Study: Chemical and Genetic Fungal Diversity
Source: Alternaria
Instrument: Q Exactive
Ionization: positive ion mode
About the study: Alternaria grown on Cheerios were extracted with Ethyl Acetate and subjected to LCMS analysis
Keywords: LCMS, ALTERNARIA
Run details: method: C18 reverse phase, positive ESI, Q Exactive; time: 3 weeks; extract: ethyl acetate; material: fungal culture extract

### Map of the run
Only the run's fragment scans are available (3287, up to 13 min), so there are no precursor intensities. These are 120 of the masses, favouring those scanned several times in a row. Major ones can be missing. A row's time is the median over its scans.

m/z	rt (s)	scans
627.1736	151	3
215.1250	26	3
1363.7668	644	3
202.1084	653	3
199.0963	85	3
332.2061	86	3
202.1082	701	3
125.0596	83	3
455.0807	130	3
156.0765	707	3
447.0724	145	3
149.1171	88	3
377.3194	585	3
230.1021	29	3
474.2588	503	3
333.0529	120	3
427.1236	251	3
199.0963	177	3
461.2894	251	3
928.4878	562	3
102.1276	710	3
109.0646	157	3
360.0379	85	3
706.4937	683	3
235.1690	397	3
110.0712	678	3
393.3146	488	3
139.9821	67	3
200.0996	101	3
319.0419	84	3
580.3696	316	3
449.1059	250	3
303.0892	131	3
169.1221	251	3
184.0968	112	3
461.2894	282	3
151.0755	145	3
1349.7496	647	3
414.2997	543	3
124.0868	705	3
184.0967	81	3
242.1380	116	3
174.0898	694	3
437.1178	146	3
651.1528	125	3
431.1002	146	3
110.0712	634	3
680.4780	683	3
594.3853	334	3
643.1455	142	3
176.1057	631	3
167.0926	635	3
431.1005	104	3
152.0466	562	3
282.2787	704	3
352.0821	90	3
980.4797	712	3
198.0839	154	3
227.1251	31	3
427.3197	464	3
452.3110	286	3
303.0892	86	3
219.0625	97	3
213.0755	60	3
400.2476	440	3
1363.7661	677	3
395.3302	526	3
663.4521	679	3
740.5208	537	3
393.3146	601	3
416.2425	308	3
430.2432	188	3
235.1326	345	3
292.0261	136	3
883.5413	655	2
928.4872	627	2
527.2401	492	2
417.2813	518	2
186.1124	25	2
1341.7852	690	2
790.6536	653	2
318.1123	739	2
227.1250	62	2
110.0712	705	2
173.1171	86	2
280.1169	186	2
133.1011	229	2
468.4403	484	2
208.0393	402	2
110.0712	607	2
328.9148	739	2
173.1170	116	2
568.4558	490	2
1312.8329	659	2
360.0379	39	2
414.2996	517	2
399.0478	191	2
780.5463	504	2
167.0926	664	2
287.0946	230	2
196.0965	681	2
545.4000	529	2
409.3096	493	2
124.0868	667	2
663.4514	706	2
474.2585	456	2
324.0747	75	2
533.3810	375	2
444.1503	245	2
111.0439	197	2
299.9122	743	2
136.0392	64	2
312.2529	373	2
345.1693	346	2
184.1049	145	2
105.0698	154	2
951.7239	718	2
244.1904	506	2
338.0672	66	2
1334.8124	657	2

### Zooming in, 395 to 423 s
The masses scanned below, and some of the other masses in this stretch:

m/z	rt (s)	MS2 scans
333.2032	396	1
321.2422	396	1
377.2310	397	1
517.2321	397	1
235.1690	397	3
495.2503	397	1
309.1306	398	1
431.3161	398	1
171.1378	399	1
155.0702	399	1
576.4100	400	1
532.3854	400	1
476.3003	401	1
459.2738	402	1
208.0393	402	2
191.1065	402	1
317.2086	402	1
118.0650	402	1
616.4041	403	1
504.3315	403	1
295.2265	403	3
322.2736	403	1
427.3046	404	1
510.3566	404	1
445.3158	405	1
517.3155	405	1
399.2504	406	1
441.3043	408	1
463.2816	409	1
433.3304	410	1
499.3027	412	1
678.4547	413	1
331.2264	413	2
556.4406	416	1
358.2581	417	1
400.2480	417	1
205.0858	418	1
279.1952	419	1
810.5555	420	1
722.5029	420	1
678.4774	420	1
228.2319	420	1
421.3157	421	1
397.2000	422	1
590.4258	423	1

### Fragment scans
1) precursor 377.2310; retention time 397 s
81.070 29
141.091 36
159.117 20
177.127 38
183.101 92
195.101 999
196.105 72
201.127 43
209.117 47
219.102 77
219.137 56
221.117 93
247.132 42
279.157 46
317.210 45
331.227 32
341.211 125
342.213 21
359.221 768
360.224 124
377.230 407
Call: Ion formula probably C20H34NaO5+.

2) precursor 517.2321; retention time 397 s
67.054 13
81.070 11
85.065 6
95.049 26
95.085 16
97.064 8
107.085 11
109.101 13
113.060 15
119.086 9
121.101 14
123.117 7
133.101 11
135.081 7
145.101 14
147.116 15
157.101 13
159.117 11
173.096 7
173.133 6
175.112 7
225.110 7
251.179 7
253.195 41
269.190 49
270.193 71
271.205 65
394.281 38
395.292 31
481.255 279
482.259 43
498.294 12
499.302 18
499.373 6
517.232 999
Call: Ion C27H39ClNaO6+, likely [M+Na]+ of C27H39ClO6; structure open. (p = 0.85).
Peaks: m/z 67.054 C5H7+; m/z 95.049 C6H7O+; m/z 95.085 C7H11+; m/z 107.085 C8H11+; m/z 109.101 C8H13+; m/z 113.060 C6H9O2+; m/z 121.101 C9H13+; m/z 145.101 C11H13+; m/z 147.116 C11H15+; m/z 157.101 C12H13+; m/z 159.117 C12H15+; m/z 253.195 C19H25+; m/z 269.190 C19H25O+; m/z 271.205 C19H27O+; m/z 481.255 C27H38NaO6+; m/z 517.232 C27H39ClNaO6+ (precursor)

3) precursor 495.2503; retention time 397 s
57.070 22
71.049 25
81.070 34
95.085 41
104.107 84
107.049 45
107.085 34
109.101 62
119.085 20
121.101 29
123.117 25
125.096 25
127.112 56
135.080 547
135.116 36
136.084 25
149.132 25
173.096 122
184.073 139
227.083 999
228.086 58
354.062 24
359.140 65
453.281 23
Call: Elutes with scan 2, and together they fit one molecule, C27H39ClO6, as [M+Na]+ there and [M+H]+ here. From this scan alone: By mass alone: 135.080 C9H11O+, 127.112 C8H15O+, 109.101 C8H13+, 104.107 C5H14NO+.

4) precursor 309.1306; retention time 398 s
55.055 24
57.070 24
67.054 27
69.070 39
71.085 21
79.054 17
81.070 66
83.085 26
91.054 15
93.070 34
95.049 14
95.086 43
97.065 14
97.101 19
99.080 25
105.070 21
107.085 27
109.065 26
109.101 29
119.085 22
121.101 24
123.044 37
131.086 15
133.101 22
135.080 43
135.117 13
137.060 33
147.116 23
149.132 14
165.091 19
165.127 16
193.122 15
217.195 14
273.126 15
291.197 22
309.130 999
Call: Ion formula probably C14H22NaO6+. This scan alone may not settle the call. (p = 0.73).
Peaks: m/z 55.055 C4H7+; m/z 57.070 C4H9+; m/z 67.054 C5H7+; m/z 69.070 C5H9+; m/z 71.085 C5H11+; m/z 79.054 C6H7+; m/z 81.070 C6H9+; m/z 83.085 C6H11+; m/z 91.054 C7H7+; m/z 93.070 C7H9+; m/z 95.049 C6H7O+; m/z 95.086 C7H11+; m/z 97.065 C6H9O+; m/z 97.101 C7H13+; m/z 99.080 C6H11O+; m/z 105.070 C8H9+; m/z 107.085 C8H11+; m/z 109.065 C7H9O+; m/z 109.101 C8H13+; m/z 119.085 C9H11+; m/z 121.101 C9H13+; m/z 123.044 C7H7O2+; m/z 131.086 C10H11+; m/z 133.101 C10H13+; m/z 135.080 C9H11O+; m/z 135.117 C10H15+; m/z 137.060 C8H9O2+; m/z 147.116 C11H15+; m/z 149.132 C11H17+; m/z 165.091 C10H13O2+; m/z 165.127 C11H17O+; m/z 193.122 C12H17O2+; m/z 309.130 C14H22NaO6+ (precursor)

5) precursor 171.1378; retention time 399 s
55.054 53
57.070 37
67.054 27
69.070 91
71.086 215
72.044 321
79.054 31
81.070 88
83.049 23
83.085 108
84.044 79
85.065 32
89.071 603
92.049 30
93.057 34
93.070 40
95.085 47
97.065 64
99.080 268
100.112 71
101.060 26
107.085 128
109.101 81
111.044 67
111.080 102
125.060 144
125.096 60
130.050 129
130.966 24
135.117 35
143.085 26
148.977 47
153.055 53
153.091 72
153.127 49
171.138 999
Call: Ion C10H19O2+, likely [M+H]+ of C10H18O2; structure open.

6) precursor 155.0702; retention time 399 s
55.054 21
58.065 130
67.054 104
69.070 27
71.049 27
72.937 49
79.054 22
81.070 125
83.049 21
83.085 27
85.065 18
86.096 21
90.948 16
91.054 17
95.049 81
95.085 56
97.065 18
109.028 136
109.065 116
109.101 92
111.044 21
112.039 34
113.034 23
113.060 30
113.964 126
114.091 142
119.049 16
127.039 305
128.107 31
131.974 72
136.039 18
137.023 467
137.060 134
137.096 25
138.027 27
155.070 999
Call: Ion C8H11O3+, likely [M+H]+ of C8H10O3; structure open.

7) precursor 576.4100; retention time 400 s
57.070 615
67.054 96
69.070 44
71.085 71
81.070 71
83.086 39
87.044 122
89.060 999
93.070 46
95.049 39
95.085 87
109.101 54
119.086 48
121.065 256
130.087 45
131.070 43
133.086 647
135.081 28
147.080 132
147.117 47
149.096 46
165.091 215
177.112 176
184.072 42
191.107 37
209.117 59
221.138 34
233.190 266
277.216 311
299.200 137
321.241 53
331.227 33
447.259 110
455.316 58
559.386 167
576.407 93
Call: [M+NH4]+ of C30H54O9; best candidate, uncertain: Anapoe-X-114, CC(C)(C)CC(C)(C)c1ccc(OCCOCCOCCOCCOCCOCCOCCOCCO)cc1. (p = 0.52).
Candidates for C30H54O9 [M+NH4]+, with the chance of each: Anapoe-X-114, CC(C)(C)CC(C)(C)c1ccc(OCCOCCOCCOCCOCCOCCOCCOCCO)cc1: 0.52; CCCCCCCCc1ccc(OCCOCCOCCOCCOCCOCCOCCOCCO)cc1: 0.11; not listed: 0.37
Peaks: m/z 57.070 C4H9+; m/z 67.054 C5H7+; m/z 69.070 C5H9+; m/z 71.085 C5H11+; m/z 81.070 C6H9+; m/z 87.044 C4H7O2+; m/z 89.060 C4H9O2+; m/z 93.070 C7H9+; m/z 95.085 C7H11+; m/z 109.101 C8H13+; m/z 119.086 C9H11+; m/z 121.065 C8H9O+; m/z 131.070 C6H11O3+; m/z 133.086 C6H13O3+; m/z 147.080 C10H11O+; m/z 147.117 C11H15+; m/z 149.096 C10H13O+; m/z 165.091 C10H13O2+; m/z 177.112 C8H17O4+; m/z 209.117 C12H17O3+; m/z 233.190 C16H25O+; m/z 277.216 C18H29O2+; m/z 299.200 C20H27O2+; m/z 447.259 C22H39O9+; m/z 576.407 C30H58NO9+ (precursor)

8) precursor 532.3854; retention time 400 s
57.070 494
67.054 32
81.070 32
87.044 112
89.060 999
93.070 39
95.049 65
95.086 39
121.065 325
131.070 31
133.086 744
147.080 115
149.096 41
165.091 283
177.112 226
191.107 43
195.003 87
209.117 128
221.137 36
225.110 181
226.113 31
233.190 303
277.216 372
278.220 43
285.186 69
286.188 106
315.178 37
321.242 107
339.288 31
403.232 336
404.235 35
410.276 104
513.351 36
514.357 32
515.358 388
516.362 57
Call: [M+NH4]+ of C28H50O8, probably CC(C)(C)CC(C)(C)c1ccc(OCCOCCOCCOCCOCCOCCOCCO)cc1. (p = 0.74). Class: Benzene and substituted derivatives.
Candidates for C28H50O8 [M+NH4]+, with the chance of each: CC(C)(C)CC(C)(C)c1ccc(OCCOCCOCCOCCOCCOCCOCCO)cc1: 0.74; not listed: 0.26
Peaks: m/z 57.070 C4H9+ (piece *C(C)(C)C); m/z 87.044 C4H7O2+; m/z 95.049 C6H7O+; m/z 121.065 C8H9O+; m/z 147.080 C10H11O+; m/z 149.096 C10H13O+; m/z 165.091 C10H13O2+; m/z 191.107 C12H15O2+; m/z 209.117 C12H17O3+; m/z 233.190 C16H25O+ (piece *CCOc1ccc(C(C)(C)CC(C)(C)C)cc1); m/z 277.216 C18H29O2+ (piece *CCOCCOc1ccc(C(C)(C)CC(C)(C)C)cc1); m/z 285.186 C19H25O2+; m/z 403.232 C20H35O8+ (piece *c1ccc(OCCOCCOCCOCCOCCOCCOCCO)cc1); m/z 515.358 C28H51O8+

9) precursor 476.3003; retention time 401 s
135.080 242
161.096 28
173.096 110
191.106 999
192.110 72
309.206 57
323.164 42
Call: [M+NH4]+ of C27H38O6, probably CCCCOCCOCC(O)COc1ccc(C(C)(C)c2ccc(OCC3CO3)cc2)cc1. (p = 0.78). Class: Benzene and substituted derivatives.
Candidates for C27H38O6 [M+NH4]+, with the chance of each: CCCCOCCOCC(O)COc1ccc(C(C)(C)c2ccc(OCC3CO3)cc2)cc1: 0.78; not listed: 0.22
Peaks: m/z 135.080 C9H11O+; m/z 173.096 C12H13O+; m/z 191.106 C12H15O2+ (piece *C(C)(C)c1ccc(OCC2CO2)cc1); m/z 309.206 C18H29O4+ (piece *C(C)(C)c1ccc(OCC(O)COCCOCCCC)cc1)

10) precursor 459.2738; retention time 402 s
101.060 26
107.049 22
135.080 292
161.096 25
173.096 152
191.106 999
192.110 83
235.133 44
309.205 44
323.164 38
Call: Appears at about the same time as scan 9, and together they fit one molecule, C27H38O6, as [M+NH4]+ there and [M+H]+ here. [M+H]+ of C27H38O6, probably CCCCOCCOCC(O)COc1ccc(C(C)(C)c2ccc(OCC3CO3)cc2)cc1. (p = 0.71). Class: Benzene and substituted derivatives.
Candidates for C27H38O6 [M+H]+, with the chance of each: CCCCOCCOCC(O)COc1ccc(C(C)(C)c2ccc(OCC3CO3)cc2)cc1: 0.71; not listed: 0.29
Peaks: m/z 135.080 C9H11O+; m/z 173.096 C12H13O+; m/z 191.106 C12H15O2+ (piece *C(C)(C)c1ccc(OCC2CO2)cc1); m/z 235.133 C14H19O3+; m/z 309.205 C18H29O4+ (piece *C(C)(C)c1ccc(OCC(O)COCCOCCCC)cc1)

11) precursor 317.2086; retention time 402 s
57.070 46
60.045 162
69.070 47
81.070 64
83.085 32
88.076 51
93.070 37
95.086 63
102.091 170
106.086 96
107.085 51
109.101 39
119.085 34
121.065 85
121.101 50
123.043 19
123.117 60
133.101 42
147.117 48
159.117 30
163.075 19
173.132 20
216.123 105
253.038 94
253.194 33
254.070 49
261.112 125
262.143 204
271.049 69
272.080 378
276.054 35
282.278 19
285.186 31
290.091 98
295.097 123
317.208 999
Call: Ion C18H30NaO3+, likely [M+Na]+ of C18H30O3; structure open.

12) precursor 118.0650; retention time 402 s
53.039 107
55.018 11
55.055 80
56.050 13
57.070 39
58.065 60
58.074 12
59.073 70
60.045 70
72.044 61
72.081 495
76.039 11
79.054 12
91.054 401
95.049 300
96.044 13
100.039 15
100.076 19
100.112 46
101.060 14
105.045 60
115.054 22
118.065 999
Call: Ion formula probably C8H8N+.

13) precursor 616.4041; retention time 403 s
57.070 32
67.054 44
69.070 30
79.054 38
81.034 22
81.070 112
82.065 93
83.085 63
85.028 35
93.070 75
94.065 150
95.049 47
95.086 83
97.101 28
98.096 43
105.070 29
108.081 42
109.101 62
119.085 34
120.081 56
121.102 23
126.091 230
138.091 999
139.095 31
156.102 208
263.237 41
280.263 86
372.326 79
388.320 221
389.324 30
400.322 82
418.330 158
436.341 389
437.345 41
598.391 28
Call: Ion C32H58NO10+, likely [M+H]+ of C32H57NO10; structure open. (p = 0.89).
Peaks: m/z 67.054 C5H7+; m/z 81.070 C6H9+; m/z 82.065 C5H8N+; m/z 83.085 C6H11+; m/z 93.070 C7H9+; m/z 94.065 C6H8N+; m/z 95.049 C6H7O+; m/z 95.086 C7H11+; m/z 98.096 C6H12N+; m/z 108.081 C7H10N+; m/z 109.101 C8H13+; m/z 120.081 C8H10N+; m/z 126.091 C7H12NO+; m/z 138.091 C8H12NO+; m/z 156.102 C8H14NO2+; m/z 263.237 C18H31O+; m/z 280.263 C18H34NO+; m/z 372.326 C25H42NO+; m/z 388.320 C25H42NO2+; m/z 418.330 C26H44NO3+; m/z 436.341 C26H46NO4+

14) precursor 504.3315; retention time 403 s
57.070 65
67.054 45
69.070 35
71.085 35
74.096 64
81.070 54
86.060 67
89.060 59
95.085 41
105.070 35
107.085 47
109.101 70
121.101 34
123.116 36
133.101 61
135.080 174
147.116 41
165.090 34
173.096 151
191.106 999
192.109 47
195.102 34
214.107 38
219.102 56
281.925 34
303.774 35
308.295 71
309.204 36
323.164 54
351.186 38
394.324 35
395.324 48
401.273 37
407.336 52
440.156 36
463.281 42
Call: Ion formula probably C29H46NO6+. (p = 0.68).
Peaks: m/z 57.070 C4H9+; m/z 67.054 C5H7+; m/z 81.070 C6H9+; m/z 95.085 C7H11+; m/z 107.085 C8H11+; m/z 109.101 C8H13+; m/z 133.101 C10H13+; m/z 135.080 C9H11O+; m/z 147.116 C11H15+; m/z 173.096 C12H13O+; m/z 191.106 C12H15O2+; m/z 219.102 C13H15O3+; m/z 308.295 C20H38NO+

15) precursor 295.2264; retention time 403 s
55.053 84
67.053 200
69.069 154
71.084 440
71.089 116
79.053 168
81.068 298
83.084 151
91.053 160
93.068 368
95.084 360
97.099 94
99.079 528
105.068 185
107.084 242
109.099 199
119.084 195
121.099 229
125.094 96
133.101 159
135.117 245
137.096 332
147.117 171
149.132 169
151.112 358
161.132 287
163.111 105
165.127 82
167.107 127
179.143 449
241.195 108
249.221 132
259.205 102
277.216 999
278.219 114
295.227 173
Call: Composition C18H31O3+; not identified further. This scan alone may not settle the call.

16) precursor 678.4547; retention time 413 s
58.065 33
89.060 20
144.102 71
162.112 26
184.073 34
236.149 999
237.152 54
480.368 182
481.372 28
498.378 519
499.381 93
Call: By mass alone: 144.102 C7H14NO2+. Candidate ion formulas, none certain: C38H64NO9+ 0.13.

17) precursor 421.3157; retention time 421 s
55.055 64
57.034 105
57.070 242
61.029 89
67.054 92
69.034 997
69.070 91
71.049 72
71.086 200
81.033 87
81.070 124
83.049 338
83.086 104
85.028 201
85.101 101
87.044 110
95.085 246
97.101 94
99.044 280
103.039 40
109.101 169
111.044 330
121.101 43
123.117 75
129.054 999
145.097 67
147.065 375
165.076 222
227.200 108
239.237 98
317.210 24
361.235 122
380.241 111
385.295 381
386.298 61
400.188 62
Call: Ion C22H45O7+, likely [M+H]+ of C22H44O7; structure open. (p = 0.99). Class: Fatty Acyls.
Candidates for C22H44O7 [M+H]+, with the chance of each: 2,3,4,5,6-pentahydroxyhexyl hexadecanoate, CCCCCCCCCCCCCCCC(=O)OCC(O)C(O)C(O)C(O)CO: 0.19; CCCCCCCCCCCCCCCC(=O)OC(C(O)CO)C(O)C(O)CO: 0.11; not listed: 0.70
Peaks: m/z 55.055 C4H7+; m/z 57.034 C3H5O+; m/z 57.070 C4H9+; m/z 61.029 C2H5O2+; m/z 67.054 C5H7+; m/z 69.034 C4H5O+; m/z 69.070 C5H9+; m/z 71.049 C4H7O+; m/z 71.086 C5H11+; m/z 81.033 C5H5O+; m/z 81.070 C6H9+; m/z 83.049 C5H7O+; m/z 83.086 C6H11+; m/z 85.028 C4H5O2+; m/z 85.101 C6H13+; m/z 87.044 C4H7O2+; m/z 95.085 C7H11+; m/z 97.101 C7H13+; m/z 99.044 C5H7O2+; m/z 103.039 C4H7O3+; m/z 109.101 C8H13+; m/z 111.044 C6H7O2+; m/z 121.101 C9H13+; m/z 123.117 C9H15+; m/z 129.054 C6H9O3+; m/z 147.065 C6H11O4+; m/z 165.076 C6H13O5+; m/z 227.200 C14H27O2+; m/z 239.237 C16H31O+; m/z 385.295 C22H41O5+

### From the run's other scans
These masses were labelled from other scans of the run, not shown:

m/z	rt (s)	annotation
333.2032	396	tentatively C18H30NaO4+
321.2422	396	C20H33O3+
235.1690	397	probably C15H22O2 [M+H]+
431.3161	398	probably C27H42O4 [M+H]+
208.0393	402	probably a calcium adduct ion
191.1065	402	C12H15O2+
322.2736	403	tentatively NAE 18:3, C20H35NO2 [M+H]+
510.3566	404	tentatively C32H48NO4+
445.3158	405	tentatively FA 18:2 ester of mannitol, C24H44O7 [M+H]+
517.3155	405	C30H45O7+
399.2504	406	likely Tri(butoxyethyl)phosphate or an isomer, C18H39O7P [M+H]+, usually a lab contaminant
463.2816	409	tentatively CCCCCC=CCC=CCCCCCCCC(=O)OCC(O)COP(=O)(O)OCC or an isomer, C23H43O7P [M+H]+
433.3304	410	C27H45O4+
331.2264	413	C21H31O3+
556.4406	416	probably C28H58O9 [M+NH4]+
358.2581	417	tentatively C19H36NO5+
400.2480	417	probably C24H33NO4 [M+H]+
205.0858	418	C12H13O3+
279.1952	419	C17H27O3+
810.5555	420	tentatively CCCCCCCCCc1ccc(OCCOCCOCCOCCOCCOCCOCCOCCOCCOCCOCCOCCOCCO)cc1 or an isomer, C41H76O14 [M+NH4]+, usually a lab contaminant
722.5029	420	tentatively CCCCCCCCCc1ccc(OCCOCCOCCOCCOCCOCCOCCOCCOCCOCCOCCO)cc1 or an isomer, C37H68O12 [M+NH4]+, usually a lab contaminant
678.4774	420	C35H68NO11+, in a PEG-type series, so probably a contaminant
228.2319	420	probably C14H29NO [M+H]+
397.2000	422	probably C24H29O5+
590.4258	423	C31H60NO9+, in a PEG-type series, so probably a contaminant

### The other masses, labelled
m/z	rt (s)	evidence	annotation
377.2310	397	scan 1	tentatively C20H34NaO5+
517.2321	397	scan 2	probably C27H39ClO6 [M+Na]+
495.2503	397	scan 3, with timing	probably [M+H]+ of the molecule that gives 517.2321 (C27H39ClO6)
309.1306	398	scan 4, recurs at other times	tentatively C14H22NaO6+ (perhaps background, or a peak's tail)
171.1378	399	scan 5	probably C10H18O2 [M+H]+
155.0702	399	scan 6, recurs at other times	probably C8H10O3 [M+H]+ (perhaps background, or a peak's tail)
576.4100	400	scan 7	tentatively Anapoe-X-114, C30H54O9 [M+NH4]+, usually a lab contaminant
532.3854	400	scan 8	likely CC(C)(C)CC(C)(C)c1ccc(OCCOCCOCCOCCOCCOCCOCCO)cc1, C28H50O8 [M+NH4]+, usually a lab contaminant
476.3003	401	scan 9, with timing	probably [M+NH4]+ of the molecule that gives 459.2738 (C27H38O6), usually a lab contaminant
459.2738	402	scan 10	likely CCCCOCCOCC(O)COc1ccc(C(C)(C)c2ccc(OCC3CO3)cc2)cc1, C27H38O6 [M+H]+, usually a lab contaminant
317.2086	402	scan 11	probably C18H30O3 [M+Na]+
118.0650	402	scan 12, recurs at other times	tentatively C8H8N+ (perhaps background, or a peak's tail)
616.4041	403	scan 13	probably C32H57NO10 [M+H]+
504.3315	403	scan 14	tentatively C29H46NO6+
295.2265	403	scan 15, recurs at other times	probably C18H31O3+ (perhaps background, or a peak's tail)
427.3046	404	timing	probably [M+H-H2O]+ of the molecule that gives 445.3158 (tentatively FA 18:2 ester of mannitol)
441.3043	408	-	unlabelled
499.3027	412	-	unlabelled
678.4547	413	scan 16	unlabelled
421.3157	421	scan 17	probably C22H44O7 [M+H]+

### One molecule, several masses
- At 397 s, 2 masses probably come from one molecule, C27H39ClO6: 517.2321 [M+Na]+ and 495.2503 [M+H]+.
- At 402 s, 2 masses probably come from one molecule, likely CCCCOCCOCC(O)COc1ccc(C(C)(C)c2ccc(OCC3CO3)cc2)cc1 (C27H38O6), usually a lab contaminant: 459.2738 [M+H]+ and 476.3003 [M+NH4]+.
- At 405 s, 2 masses probably come from one molecule, tentatively FA 18:2 ester of mannitol (C24H44O7): 445.3158 [M+H]+ and 427.3046 [M+H-H2O]+.